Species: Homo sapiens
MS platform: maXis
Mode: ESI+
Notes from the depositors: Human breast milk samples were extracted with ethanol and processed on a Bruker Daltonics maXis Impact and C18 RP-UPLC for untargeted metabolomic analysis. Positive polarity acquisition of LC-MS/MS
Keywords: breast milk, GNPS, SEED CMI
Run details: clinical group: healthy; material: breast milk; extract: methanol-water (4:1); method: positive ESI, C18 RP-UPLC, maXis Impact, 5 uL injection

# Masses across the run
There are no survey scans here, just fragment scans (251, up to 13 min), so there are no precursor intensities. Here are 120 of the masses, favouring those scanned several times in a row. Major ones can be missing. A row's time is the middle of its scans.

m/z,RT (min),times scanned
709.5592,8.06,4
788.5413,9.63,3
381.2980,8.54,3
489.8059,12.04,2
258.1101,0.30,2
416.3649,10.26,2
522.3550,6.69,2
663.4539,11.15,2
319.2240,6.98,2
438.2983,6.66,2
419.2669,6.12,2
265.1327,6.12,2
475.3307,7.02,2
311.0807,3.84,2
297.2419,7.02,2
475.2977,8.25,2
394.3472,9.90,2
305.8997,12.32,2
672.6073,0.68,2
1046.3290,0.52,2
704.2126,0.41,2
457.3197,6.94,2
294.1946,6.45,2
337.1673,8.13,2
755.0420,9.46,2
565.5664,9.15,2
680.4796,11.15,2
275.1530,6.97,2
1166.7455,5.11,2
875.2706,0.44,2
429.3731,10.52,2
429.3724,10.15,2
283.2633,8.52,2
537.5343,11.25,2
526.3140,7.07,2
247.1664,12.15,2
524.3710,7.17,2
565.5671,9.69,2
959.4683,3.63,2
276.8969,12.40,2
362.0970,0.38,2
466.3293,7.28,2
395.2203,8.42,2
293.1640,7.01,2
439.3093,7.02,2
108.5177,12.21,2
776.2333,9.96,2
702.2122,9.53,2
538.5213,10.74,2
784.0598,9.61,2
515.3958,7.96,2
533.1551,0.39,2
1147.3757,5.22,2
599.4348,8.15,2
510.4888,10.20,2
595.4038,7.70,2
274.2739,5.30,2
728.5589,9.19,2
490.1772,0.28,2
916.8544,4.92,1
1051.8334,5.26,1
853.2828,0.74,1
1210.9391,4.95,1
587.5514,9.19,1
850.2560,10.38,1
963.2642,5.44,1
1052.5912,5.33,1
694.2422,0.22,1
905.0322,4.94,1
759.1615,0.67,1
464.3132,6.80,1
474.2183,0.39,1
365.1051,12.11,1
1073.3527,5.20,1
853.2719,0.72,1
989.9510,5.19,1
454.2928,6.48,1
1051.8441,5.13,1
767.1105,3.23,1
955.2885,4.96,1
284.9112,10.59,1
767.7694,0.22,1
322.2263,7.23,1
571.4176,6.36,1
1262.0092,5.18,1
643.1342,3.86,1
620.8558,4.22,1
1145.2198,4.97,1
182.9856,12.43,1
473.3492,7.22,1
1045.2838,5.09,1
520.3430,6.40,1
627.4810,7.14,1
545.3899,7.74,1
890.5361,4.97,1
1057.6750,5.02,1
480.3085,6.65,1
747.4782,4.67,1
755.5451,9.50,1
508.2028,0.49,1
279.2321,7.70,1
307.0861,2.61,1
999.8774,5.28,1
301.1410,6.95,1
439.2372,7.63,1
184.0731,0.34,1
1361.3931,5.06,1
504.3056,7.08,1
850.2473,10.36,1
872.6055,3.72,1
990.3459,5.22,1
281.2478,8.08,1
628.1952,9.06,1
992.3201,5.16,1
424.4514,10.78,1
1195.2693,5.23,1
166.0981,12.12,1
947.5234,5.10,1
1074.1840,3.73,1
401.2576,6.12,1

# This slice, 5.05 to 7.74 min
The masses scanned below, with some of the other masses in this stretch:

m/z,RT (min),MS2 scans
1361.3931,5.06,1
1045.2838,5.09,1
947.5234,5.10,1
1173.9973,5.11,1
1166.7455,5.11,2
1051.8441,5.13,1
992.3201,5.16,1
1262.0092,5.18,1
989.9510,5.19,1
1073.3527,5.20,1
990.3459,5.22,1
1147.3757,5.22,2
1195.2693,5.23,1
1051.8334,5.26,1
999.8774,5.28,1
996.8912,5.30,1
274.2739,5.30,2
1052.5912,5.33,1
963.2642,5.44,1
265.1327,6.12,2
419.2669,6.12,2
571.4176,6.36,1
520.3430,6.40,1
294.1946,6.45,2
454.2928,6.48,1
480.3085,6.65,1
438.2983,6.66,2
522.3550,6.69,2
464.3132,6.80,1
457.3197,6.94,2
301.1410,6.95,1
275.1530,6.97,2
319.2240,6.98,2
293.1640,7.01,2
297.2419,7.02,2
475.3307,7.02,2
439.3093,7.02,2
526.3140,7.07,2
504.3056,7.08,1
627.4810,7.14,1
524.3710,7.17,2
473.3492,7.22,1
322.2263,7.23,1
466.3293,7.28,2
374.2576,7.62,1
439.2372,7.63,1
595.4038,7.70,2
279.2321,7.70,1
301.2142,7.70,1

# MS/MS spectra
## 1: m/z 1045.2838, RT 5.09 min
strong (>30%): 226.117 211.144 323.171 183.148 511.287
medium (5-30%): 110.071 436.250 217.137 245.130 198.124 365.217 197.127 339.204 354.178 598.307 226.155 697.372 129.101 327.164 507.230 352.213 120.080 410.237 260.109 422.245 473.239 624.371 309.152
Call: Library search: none. No formula scored well. Small ions: 120.080 C8H10N+, 110.071 C5H8N3+. Commonly read as 120.080 (phenylalanine immonium), 110.071 (histidine immonium), though other structures fit.

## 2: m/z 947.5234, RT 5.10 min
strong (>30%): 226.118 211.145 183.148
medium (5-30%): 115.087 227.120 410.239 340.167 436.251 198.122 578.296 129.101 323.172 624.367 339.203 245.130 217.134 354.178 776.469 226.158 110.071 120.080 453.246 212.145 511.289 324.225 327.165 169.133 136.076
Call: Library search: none. No formula scored well. Small ions: 136.076 C8H10NO+, 120.080 C8H10N+, 115.087 C5H11N2O+, 110.071 C5H8N3+.

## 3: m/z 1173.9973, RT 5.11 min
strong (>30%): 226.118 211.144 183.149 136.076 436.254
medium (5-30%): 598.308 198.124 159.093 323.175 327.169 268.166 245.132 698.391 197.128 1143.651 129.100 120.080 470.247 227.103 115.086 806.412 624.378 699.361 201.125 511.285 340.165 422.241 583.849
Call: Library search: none. No formula scored well. Small ions: 136.076 C8H10NO+, 120.080 C8H10N+, 115.086 C5H11N2O+. Commonly read as 136.076 (tyrosine immonium), 120.080 (phenylalanine immonium), though other structures fit.

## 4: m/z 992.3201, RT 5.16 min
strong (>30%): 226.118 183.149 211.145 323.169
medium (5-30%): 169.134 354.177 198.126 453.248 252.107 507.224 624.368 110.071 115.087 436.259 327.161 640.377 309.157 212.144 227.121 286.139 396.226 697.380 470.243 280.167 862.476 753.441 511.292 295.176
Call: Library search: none. No formula scored well. Small ions: 169.134 C9H17N2O+, 115.087 C5H11N2O+, 110.071 C5H8N3+. Commonly read as 110.071 (histidine immonium), though other structures fit.

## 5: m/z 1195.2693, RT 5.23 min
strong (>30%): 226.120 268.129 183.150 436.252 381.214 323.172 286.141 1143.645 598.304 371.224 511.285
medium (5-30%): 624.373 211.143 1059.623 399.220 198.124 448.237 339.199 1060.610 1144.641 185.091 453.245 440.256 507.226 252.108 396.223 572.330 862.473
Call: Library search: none. No formula scored well.

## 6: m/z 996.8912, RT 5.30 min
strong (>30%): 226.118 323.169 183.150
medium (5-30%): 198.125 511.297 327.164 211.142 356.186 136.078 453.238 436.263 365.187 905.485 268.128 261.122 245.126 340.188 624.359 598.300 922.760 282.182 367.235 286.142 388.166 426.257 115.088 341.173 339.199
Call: Best ion formula, uncertain: C64H118NO6+. A better scan would help confirm this.

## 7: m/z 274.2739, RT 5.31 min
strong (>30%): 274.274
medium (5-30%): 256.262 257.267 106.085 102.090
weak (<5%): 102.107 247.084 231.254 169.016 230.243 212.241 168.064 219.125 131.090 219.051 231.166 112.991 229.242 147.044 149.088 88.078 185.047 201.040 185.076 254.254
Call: The ion is C16H36NO2+.

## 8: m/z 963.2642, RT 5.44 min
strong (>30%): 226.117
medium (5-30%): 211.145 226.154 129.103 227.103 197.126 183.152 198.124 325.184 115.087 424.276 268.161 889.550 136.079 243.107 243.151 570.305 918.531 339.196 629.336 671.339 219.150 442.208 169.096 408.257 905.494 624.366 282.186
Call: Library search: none. No formula scored well. Small ions: 129.103 C6H13N2O+, 115.087 C5H11N2O+.

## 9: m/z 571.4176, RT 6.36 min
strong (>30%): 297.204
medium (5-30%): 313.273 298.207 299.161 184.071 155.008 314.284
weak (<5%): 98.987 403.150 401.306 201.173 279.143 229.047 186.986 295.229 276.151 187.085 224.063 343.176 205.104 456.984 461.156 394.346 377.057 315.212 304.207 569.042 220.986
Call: The ion is C30H60NaO8+. A better scan would help confirm this.

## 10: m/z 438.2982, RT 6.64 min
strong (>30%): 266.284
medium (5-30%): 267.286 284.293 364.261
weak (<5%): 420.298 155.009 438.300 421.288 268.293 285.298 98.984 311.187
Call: A weak lead: LPE O-16:1, C21H44NO6P, [M+H]+. A better scan would help confirm this.

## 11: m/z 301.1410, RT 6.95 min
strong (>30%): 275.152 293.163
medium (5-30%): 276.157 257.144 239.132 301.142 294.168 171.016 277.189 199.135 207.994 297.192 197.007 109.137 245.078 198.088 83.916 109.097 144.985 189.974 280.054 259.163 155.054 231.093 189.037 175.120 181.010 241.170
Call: The ion is C16H22NaO4+. This ion alone may not settle the call. Some main peaks are unassigned, so the spectrum may be mixed.

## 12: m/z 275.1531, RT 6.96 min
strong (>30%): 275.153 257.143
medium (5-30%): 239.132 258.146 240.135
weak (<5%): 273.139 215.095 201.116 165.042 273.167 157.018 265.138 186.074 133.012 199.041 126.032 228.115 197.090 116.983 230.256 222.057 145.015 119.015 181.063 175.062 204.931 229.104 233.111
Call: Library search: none. No formula scored well. Mass differences fit H2O to 257.143, 2 H2O to 239.132.

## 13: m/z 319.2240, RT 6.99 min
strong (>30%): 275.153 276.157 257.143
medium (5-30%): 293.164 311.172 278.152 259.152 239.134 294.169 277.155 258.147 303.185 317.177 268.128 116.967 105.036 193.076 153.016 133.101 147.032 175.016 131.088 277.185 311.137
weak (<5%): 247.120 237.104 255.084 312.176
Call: The ion is C18H32NaO3+. This ion alone may not settle the call. Some main peaks are unassigned, so the spectrum may be mixed.

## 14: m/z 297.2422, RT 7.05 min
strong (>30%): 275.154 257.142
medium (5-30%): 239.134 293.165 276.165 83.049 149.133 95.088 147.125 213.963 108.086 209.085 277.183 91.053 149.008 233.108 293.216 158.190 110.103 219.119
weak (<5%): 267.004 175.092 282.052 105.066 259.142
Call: The ion is C18H33O3+. A better scan would help confirm this. Some main peaks are unassigned, so the spectrum may be mixed.

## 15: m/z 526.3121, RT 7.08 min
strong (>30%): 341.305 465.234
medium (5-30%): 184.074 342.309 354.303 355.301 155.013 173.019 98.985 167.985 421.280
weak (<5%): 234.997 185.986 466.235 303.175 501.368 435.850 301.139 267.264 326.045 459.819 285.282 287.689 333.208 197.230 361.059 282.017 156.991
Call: Assigned product ions: 341.305 C21H41O3+, 184.074 C5H15NO4P+. Likely the lipid LPS 18:0 (C24H48NO9P, [M+H]+).

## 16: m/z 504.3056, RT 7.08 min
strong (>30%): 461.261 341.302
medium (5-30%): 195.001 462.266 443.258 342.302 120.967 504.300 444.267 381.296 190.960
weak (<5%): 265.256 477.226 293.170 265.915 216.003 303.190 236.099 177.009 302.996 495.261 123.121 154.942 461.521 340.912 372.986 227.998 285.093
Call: The ion is C23H48NNaO7P+. A better scan would help confirm this.

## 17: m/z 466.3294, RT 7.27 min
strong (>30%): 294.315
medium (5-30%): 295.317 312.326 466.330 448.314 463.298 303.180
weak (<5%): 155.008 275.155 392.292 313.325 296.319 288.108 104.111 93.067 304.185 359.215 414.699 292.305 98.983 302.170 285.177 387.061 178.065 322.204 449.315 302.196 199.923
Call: A weak lead: LPE O-18:1, C23H48NO6P, [M+H]+. A better scan would help confirm this.

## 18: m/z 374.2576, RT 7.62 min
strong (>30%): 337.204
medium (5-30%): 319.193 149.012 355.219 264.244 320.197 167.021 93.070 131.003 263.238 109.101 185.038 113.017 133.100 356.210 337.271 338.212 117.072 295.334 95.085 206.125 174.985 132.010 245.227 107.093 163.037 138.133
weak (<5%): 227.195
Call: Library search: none. No formula scored well. Small ions: 109.101 C8H13+, 93.070 C7H9+.

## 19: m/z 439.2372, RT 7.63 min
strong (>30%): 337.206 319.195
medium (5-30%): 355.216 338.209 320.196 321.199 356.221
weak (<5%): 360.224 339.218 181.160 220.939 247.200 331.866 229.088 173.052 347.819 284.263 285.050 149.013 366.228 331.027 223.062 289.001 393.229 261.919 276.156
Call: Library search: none. Candidate ion formulas, none certain: C21H35N4O4S+, score 0.16.

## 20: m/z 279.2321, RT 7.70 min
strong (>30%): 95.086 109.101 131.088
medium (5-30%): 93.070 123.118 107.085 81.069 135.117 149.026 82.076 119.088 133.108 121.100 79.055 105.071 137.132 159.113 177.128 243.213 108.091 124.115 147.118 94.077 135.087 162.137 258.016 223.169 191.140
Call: Fragments: 109.101 C8H13+, 95.086 C7H11+, 93.070 C7H9+. Likely the lipid FA 18:3 (C18H30O2, [M+H]+).

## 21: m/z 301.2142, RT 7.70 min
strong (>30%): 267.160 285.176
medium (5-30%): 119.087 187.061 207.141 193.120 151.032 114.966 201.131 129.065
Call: Appears at about the same time as scan 20, and together they fit one molecule, C18H30O2, as [M+H]+ there and [M+Na]+ here. That would make the ion C18H30NaO2+.

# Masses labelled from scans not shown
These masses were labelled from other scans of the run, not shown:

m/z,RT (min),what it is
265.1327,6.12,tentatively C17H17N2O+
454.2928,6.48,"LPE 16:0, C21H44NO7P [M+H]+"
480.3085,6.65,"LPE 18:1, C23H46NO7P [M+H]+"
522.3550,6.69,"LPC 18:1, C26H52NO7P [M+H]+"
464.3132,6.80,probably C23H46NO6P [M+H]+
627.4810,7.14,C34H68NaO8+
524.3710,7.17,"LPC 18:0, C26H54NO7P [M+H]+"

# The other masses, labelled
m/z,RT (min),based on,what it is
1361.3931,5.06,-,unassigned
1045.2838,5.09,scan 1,unassigned
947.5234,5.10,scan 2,unassigned
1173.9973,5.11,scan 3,unassigned
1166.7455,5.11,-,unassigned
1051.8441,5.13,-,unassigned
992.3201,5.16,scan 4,unassigned
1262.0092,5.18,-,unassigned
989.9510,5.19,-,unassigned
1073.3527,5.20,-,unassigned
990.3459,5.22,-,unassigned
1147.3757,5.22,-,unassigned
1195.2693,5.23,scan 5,unassigned
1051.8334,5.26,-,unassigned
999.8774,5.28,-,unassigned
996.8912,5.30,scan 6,tentatively C64H118NO6+
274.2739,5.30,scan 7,probably C16H36NO2+
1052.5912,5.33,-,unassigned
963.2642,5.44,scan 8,unassigned
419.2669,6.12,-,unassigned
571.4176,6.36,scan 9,probably C30H60NaO8+
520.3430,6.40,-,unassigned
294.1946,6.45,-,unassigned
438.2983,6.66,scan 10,"tentatively LPE O-16:1, C21H44NO6P [M+H]+"
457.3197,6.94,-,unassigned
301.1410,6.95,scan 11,probably C16H22NaO4+ (the spectrum may be mixed)
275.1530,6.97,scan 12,unassigned
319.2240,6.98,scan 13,probably C18H32NaO3+ (the spectrum may be mixed)
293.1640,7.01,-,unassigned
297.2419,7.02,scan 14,probably C18H33O3+ (the spectrum may be mixed)
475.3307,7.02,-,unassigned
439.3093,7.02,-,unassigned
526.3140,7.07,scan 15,"likely LPS 18:0, C24H48NO9P [M+H]+"
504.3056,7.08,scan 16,probably C23H48NNaO7P+
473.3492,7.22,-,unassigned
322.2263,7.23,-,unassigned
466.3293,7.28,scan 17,"tentatively LPE O-18:1, C23H48NO6P [M+H]+"
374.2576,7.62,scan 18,unassigned
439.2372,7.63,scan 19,unassigned
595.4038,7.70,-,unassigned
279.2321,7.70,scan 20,"likely FA 18:3, C18H30O2 [M+H]+"
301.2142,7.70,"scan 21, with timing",probably [M+Na]+ of the molecule that gives 279.2321 (likely FA 18:3)

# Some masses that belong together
- At 7.70 min, 2 masses probably come from one molecule, likely FA 18:3 (C18H30O2): 279.2321 [M+H]+ and 301.2142 [M+Na]+.